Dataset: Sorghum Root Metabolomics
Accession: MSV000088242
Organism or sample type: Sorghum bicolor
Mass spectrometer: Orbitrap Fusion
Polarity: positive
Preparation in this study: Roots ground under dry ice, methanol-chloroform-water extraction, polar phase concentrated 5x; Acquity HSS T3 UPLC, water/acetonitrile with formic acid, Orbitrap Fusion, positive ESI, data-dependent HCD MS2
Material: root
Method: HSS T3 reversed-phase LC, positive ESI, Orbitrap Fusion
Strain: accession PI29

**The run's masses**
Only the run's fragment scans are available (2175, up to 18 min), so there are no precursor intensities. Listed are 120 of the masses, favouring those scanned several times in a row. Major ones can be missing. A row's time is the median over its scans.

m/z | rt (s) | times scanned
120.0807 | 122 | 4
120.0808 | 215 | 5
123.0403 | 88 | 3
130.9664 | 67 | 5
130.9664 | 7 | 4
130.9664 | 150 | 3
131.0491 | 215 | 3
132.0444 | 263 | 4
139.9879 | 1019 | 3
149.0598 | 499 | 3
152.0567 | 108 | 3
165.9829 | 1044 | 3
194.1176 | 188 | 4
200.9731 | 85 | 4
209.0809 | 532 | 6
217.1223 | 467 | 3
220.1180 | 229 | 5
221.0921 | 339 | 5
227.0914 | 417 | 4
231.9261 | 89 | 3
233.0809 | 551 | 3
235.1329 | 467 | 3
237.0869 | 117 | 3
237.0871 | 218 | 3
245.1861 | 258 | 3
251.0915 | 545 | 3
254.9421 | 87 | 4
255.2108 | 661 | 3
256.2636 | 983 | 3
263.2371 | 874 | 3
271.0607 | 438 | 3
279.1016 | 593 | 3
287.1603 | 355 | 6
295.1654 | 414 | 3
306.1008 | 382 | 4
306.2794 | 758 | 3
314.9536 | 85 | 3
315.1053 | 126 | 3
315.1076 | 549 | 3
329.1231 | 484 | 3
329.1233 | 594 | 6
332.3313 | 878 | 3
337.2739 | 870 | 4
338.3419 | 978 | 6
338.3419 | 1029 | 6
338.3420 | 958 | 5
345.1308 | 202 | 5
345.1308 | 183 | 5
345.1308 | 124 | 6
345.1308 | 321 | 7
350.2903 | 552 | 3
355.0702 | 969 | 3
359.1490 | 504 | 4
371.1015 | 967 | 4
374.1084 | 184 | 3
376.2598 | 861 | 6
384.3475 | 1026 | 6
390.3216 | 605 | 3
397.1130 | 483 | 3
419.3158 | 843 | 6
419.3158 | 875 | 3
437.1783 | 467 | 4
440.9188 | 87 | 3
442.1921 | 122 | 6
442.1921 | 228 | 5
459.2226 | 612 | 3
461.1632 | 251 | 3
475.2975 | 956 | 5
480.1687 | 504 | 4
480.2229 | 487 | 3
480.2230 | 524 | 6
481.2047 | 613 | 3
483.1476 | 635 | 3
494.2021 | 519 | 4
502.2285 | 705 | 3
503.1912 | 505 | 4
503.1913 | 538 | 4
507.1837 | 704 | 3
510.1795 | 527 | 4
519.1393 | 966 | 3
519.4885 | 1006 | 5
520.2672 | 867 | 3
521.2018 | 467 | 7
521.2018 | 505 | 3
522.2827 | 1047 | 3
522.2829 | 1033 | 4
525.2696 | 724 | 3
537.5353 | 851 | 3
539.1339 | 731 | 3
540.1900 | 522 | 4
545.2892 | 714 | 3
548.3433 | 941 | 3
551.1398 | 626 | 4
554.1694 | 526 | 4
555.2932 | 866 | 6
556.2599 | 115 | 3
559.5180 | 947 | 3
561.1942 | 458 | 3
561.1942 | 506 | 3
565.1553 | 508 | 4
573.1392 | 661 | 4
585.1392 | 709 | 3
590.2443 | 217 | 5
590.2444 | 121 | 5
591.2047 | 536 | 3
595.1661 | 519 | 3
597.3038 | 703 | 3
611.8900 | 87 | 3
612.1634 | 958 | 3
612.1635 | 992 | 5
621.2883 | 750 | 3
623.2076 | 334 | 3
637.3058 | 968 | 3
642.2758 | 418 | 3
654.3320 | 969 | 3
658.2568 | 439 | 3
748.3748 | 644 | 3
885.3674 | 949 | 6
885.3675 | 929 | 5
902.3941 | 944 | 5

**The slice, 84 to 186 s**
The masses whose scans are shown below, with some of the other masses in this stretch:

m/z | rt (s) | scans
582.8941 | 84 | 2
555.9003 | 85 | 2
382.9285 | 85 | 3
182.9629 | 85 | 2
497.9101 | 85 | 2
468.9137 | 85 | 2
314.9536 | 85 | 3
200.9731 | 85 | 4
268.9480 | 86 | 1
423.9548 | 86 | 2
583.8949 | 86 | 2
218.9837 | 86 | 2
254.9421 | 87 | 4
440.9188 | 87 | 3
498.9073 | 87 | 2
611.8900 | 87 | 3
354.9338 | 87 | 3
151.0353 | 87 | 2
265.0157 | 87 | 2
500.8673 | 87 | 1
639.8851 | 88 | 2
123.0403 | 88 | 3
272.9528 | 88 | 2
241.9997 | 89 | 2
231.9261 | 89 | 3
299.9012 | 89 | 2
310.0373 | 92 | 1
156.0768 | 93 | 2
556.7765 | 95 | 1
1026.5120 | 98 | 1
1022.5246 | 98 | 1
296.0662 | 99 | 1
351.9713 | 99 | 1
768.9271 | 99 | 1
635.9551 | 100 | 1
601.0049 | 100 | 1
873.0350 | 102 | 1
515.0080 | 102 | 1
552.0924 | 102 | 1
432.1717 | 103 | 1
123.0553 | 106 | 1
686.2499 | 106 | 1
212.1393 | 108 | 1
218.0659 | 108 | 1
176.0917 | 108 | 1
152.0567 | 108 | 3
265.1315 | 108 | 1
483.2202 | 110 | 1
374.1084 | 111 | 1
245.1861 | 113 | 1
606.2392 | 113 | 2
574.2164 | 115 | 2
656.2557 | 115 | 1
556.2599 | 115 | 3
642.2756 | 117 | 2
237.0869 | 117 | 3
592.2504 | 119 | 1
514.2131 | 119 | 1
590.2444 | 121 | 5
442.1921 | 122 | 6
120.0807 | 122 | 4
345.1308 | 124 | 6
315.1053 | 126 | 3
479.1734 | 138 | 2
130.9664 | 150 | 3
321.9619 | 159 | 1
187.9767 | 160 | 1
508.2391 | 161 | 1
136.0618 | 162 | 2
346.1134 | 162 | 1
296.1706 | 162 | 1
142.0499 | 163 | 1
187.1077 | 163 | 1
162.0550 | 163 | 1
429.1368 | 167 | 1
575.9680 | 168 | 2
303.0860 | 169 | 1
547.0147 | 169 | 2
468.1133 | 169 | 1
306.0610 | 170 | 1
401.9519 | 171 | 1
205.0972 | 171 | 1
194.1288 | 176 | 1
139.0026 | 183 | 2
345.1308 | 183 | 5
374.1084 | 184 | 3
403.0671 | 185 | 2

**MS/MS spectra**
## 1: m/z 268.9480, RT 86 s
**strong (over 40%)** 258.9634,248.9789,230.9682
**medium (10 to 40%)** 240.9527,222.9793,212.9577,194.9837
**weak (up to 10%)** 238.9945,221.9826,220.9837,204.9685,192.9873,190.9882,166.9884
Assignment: Likely inorganic or metal-containing ion. Confidence 0.80.

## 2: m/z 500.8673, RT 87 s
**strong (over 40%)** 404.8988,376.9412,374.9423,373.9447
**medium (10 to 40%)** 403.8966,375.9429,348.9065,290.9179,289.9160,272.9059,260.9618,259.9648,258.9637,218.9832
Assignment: Likely inorganic or metal-containing ion. Confidence 0.65.

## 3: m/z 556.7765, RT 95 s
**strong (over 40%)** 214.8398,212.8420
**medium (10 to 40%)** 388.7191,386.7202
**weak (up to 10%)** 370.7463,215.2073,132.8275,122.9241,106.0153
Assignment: Likely inorganic or metal-containing ion. Confidence 0.65.

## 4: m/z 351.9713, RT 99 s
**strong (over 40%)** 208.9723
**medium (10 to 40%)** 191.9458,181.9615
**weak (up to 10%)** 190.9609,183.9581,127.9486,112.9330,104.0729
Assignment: Likely inorganic or metal-containing ion. Confidence 0.80.

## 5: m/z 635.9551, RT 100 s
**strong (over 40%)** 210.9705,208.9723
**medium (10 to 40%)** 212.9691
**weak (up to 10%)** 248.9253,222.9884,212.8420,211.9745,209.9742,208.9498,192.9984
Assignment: Likely inorganic or metal-containing ion. Confidence 0.80.

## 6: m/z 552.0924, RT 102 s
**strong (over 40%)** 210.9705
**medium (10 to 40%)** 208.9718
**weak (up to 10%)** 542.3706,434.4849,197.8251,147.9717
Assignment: Likely inorganic or metal-containing ion. Confidence 0.65.

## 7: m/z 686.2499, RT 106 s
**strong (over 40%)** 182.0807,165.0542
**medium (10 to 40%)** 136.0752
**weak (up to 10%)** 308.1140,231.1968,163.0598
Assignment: Formula candidates: C27H44NO19+, score 0.79. Under C27H44NO19+: assigned product ions: 182.0807 C9H12NO3+, 165.0542 C9H9O3+, 163.0598 C6H11O5+.

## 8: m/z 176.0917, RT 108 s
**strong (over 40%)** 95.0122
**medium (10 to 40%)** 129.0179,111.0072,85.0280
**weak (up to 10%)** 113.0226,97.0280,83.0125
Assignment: Likely formula C7H10O4 ([M+NH4]+, ion C7H14NO4+). Confidence 0.71.
Peaks: m/z 113.0226 C5H5O3+ | m/z 97.0280 C5H5O2+ | m/z 95.0122 C5H3O2+ | m/z 85.0280 C4H5O2+ | m/z 83.0125 C4H3O2+

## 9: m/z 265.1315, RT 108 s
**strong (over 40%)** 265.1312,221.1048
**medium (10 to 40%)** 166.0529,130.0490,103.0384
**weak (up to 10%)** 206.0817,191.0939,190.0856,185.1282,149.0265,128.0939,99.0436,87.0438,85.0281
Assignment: By mass alone: 130.0490 C5H8NO3+, 103.0384 C4H7O3+, 99.0436 C5H7O2+, 87.0438 C4H7O2+, 85.0281 C4H5O2+.

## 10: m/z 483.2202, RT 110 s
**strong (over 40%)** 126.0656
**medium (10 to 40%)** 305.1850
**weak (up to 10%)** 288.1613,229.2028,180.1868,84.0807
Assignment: By mass alone: 126.0656 C5H8N3O+, 84.0807 C5H10N+.

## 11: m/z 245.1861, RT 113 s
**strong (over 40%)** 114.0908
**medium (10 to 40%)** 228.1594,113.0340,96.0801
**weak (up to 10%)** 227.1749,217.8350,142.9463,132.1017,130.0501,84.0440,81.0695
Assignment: [M+H]+ of C12H24N2O3, probably N-(6-aminohexanoyl)-6-aminohexanoic acid, NCCCCCC(=O)NCCCCCC(=O)O. Confidence 0.71. Class: Fatty Acyls.
Chance of each structure for C12H24N2O3 [M+H]+: N-(6-aminohexanoyl)-6-aminohexanoic acid, NCCCCCC(=O)NCCCCCC(=O)O 0.71 | other 0.29
Peaks: m/z 228.1594 C12H22NO3+ | m/z 227.1749 C12H23N2O2+ | m/z 132.1017 C6H14NO2+ (piece *NCCCCCC(=O)O) | m/z 130.0501 C5H8NO3+ | m/z 114.0908 C6H12NO+ (piece *C(=O)CCCCCN) | m/z 113.0340 C4H5N2O2+ | m/z 96.0801 C6H10N+ | m/z 84.0440 C4H6NO+ | m/z 81.0695 C6H9+

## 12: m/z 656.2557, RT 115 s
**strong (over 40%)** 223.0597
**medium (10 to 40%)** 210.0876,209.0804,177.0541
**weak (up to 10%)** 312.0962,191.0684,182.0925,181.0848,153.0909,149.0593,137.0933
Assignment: Tentative composition C30H42NO15+. Confidence 0.57.
Peaks: m/z 223.0597 C11H11O5+ | m/z 210.0876 C11H14O4+• | m/z 209.0804 C11H13O4+ | m/z 181.0848 C10H13O3+ | m/z 177.0541 C10H9O3+ | m/z 153.0909 C9H13O2+ | m/z 149.0593 C9H9O2+

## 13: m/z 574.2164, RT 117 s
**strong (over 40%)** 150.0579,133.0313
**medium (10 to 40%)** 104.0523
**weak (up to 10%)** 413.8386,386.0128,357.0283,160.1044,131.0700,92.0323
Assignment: By mass alone: 131.0700 C6H11O3+. Formula candidates: C22H40NO14S+, score 0.12.

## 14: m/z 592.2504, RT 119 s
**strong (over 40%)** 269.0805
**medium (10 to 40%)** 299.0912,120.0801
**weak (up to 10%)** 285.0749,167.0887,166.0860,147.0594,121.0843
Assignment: By mass alone: 166.0860 C9H12NO2+, 120.0801 C8H10N+. Formula candidates: C28H38N3O11+, score 0.34.

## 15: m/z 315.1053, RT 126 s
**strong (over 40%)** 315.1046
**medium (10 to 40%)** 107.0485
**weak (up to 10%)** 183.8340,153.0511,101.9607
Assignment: Tentative composition C12H20NaO8+. Confidence 0.62.
Peaks: m/z 315.1046 C12H20NaO8+ precursor | m/z 153.0511 C6H10NaO3+ | m/z 107.0485 C7H7O+

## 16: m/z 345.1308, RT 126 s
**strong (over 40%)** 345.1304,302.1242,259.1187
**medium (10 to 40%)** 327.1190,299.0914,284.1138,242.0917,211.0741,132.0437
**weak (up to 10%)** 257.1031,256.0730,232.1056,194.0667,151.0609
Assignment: Probably not a sample metabolite as such: calcium adduct ion, CaC11H26N2O6Na+. Confidence 0.56.

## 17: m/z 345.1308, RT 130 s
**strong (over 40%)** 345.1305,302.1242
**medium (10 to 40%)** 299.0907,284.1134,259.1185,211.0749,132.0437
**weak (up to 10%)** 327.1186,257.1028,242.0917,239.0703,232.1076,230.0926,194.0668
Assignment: Probably not a sample metabolite as such: calcium adduct ion, CaC11H26N2O6Na+. Confidence 0.56.

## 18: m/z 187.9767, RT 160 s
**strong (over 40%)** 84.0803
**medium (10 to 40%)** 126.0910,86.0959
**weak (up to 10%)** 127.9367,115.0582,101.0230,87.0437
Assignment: No annotation.

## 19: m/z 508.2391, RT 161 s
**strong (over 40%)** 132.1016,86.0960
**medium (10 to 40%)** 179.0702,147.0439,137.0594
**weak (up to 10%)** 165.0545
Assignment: Precursor ion composition C22H38NO12+; no structure assigned.
Peaks: m/z 179.0702 C10H11O3+ | m/z 147.0439 C9H7O2+ | m/z 137.0594 C8H9O2+

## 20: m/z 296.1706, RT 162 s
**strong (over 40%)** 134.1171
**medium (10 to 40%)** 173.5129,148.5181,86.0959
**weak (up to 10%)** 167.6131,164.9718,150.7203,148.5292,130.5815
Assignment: Tentative composition C12H26NO7+. Confidence 0.80.
Peaks: m/z 134.1171 C6H16NO2+ | m/z 86.0959 C5H12N+

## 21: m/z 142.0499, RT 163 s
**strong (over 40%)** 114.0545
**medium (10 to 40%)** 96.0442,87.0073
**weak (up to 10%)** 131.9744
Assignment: Likely formula C6H7NO3 ([M+H]+, ion C6H8NO3+). Confidence 0.90.
Peaks: m/z 114.0545 C5H8NO2+ | m/z 96.0442 C5H6NO+ | m/z 87.0073 C3H3O3+

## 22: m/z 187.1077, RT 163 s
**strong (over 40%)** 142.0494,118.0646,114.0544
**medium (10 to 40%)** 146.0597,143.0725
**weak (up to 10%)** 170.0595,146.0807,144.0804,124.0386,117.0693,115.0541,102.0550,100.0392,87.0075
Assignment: The ion is C8H15N2O3+. Confidence 0.98.
Peaks: m/z 142.0494 C6H8NO3+ | m/z 114.0544 C5H8NO2+ | m/z 87.0075 C3H3O3+

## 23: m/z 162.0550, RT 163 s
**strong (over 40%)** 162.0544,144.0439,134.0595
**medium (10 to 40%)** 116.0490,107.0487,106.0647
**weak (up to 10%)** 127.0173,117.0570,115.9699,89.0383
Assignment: Likely formula C9H7NO2 ([M+H]+, ion C9H8NO2+). Confidence 0.95. Class: Quinolines and derivatives.
Chance of each structure for C9H7NO2 [M+H]+: Quinoline-4,8-diol, Oc1ccnc2c(O)cccc12 0.06 | quinoline-2,6-diol, Oc1ccc2nc(O)ccc2c1 0.05 | 1,5-isoquinolinediol, O=c1[nH]ccc2c(O)cccc12 0.04 | 4,6-Dihydroxyquinoline, O=c1cc[nH]c2ccc(O)cc12 0.04 | other 0.81
Peaks: m/z 162.0544 C9H8NO2+ precursor | m/z 144.0439 C9H6NO+ | m/z 134.0595 C8H8NO+ | m/z 116.0490 C8H6N+ | m/z 107.0487 C7H7O+ | m/z 106.0647 C7H8N+ | m/z 89.0383 C7H5+

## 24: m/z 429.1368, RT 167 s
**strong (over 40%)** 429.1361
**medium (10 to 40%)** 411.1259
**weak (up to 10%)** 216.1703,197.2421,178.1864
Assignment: Tentative composition C17H26NaO11+. A better scan would help confirm this. Confidence 0.82.
Peaks: m/z 429.1361 C17H26NaO11+ precursor | m/z 411.1259 C17H24NaO10+

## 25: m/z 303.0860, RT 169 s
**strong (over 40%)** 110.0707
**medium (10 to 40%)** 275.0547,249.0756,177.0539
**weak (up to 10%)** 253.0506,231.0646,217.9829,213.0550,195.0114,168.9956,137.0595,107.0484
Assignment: Neutral losses: C2H4 to 275.0547. By mass alone: 137.0595 C8H9O2+, 110.0707 C5H8N3+, 107.0484 C7H7O+.

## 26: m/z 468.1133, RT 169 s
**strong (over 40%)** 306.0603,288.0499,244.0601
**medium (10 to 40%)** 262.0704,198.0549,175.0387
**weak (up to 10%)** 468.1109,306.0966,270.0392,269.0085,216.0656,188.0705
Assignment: Tentative composition C20H22NO12+. Confidence 0.60.
Peaks: m/z 468.1109 C20H22NO12+ precursor | m/z 306.0603 C14H12NO7+ | m/z 288.0499 C14H10NO6+ | m/z 270.0392 C14H8NO5+ | m/z 262.0704 C13H12NO5+ | m/z 244.0601 C13H10NO4+ | m/z 216.0656 C12H10NO3+ | m/z 198.0549 C12H8NO2+ | m/z 188.0705 C11H10NO2+ | m/z 175.0387 C10H7O3+

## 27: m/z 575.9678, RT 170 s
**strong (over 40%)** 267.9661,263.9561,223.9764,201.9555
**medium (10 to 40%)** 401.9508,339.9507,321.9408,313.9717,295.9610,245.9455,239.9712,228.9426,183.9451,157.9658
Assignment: Likely inorganic or metal-containing ion. Confidence 0.80.

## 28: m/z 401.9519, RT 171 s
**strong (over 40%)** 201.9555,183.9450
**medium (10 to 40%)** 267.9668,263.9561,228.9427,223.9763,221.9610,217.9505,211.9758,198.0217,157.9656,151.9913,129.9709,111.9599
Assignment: Likely inorganic or metal-containing ion. Confidence 0.80.

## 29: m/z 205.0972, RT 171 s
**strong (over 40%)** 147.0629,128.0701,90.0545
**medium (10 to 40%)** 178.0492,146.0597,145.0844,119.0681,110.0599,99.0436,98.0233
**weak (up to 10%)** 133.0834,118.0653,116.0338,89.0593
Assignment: Likely formula C11H12N2O2 ([M+H]+, ion C11H13N2O2+). Confidence 0.75.
Chance of each structure for C11H12N2O2 [M+H]+: Tryptophan, NC(Cc1c[nH]c2ccccc12)C(=O)O 0.17 | 2-(5-hydroxy-1H-indol-3-yl)-N-methylacetamide, CNC(=O)Cc1c[nH]c2ccc(O)cc12 0.03 | other 0.80
Peaks: m/z 146.0597 C9H8NO+ | m/z 128.0701 C6H10NO2+ | m/z 118.0653 C8H8N+ | m/z 110.0599 C6H8NO+ | m/z 99.0436 C5H7O2+ | m/z 98.0233 C4H4NO2+ | m/z 90.0545 C3H8NO2+

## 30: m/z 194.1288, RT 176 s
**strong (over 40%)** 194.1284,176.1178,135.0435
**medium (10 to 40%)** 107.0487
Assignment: The ion is C10H16N3O+.

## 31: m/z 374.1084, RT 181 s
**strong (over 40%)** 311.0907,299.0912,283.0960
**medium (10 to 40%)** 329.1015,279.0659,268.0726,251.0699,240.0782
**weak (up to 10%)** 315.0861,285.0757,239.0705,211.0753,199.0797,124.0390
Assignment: The ion is C15H20NO10+. A better scan would help confirm this. Some main peaks are unassigned, so the spectrum may be mixed.

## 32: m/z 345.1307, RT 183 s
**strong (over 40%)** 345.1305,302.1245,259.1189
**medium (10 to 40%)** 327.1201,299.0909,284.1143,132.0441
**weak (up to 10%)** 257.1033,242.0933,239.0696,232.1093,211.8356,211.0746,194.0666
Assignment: Probably not a sample metabolite as such: calcium adduct ion, CaC11H26N2O6Na+. Confidence 0.56.

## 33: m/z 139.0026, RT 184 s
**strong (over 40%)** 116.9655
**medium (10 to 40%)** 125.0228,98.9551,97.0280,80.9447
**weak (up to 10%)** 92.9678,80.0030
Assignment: Likely inorganic or metal-containing ion. Confidence 0.80.

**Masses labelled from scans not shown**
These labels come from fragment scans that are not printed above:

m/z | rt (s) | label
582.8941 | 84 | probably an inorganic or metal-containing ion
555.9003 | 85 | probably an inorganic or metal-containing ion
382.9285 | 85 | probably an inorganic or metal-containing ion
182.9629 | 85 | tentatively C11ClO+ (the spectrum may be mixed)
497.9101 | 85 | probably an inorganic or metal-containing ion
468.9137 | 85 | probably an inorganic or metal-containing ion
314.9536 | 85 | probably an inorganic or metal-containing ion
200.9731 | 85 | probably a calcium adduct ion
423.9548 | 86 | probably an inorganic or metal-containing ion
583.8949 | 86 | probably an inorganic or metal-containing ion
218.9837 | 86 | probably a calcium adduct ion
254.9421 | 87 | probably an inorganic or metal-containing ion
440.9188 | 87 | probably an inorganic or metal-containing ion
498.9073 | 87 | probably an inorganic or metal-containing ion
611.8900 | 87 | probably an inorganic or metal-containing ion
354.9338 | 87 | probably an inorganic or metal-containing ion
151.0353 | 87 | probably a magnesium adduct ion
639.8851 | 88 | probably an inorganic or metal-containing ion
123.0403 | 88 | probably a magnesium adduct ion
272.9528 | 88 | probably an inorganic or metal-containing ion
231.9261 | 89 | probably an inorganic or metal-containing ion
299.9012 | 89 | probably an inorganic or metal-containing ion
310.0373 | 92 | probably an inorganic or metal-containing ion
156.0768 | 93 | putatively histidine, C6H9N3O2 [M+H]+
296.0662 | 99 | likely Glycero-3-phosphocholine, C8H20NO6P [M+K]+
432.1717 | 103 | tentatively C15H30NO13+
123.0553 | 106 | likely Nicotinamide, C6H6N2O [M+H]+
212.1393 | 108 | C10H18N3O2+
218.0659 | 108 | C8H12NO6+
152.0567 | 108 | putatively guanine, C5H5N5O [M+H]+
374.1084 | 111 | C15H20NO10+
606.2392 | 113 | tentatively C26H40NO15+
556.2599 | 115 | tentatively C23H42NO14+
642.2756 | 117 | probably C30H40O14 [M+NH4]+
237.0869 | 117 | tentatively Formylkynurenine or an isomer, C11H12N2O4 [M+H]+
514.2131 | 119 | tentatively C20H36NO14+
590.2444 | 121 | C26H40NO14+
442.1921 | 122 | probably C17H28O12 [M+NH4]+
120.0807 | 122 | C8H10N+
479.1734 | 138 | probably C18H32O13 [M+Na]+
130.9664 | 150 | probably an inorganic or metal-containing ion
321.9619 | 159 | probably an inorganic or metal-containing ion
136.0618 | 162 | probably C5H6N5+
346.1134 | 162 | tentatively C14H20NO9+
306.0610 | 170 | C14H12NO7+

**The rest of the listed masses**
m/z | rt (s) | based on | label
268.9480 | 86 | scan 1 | probably an inorganic or metal-containing ion
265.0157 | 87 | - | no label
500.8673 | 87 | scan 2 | probably an inorganic or metal-containing ion
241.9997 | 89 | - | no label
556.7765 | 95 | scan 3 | probably an inorganic or metal-containing ion
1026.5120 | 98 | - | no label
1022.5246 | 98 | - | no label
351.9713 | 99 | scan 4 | probably an inorganic or metal-containing ion
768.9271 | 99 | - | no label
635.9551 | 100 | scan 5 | probably an inorganic or metal-containing ion
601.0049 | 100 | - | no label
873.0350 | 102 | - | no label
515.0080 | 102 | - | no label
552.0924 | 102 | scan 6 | probably an inorganic or metal-containing ion
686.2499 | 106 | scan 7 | no label
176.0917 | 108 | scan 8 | probably C7H10O4 [M+NH4]+
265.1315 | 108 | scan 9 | no label
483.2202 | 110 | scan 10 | no label
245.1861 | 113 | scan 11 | likely N-(6-aminohexanoyl)-6-aminohexanoic acid, C12H24N2O3 [M+H]+, usually a lab contaminant
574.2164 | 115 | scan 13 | no label
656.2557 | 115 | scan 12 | tentatively C30H42NO15+
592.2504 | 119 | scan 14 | no label
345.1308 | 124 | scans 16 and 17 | probably a calcium adduct ion
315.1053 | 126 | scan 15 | tentatively C12H20NaO8+
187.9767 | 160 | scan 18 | no label
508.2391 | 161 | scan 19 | C22H38NO12+
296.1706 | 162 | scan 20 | tentatively C12H26NO7+
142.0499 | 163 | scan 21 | probably C6H7NO3 [M+H]+
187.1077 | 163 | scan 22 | C8H15N2O3+
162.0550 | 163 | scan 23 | probably C9H7NO2 [M+H]+
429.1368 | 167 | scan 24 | tentatively C17H26NaO11+
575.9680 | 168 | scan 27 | probably an inorganic or metal-containing ion
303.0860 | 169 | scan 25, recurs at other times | no label (perhaps background, or a peak's tail)
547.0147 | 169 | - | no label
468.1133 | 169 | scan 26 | tentatively C20H22NO12+
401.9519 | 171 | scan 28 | probably an inorganic or metal-containing ion
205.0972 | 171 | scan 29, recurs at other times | probably C11H12N2O2 [M+H]+ (perhaps background, or a peak's tail)
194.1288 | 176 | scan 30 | probably C10H16N3O+
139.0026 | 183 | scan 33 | probably an inorganic or metal-containing ion
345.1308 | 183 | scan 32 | probably a calcium adduct ion
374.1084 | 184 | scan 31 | probably C15H20NO10+ (the spectrum may be mixed)
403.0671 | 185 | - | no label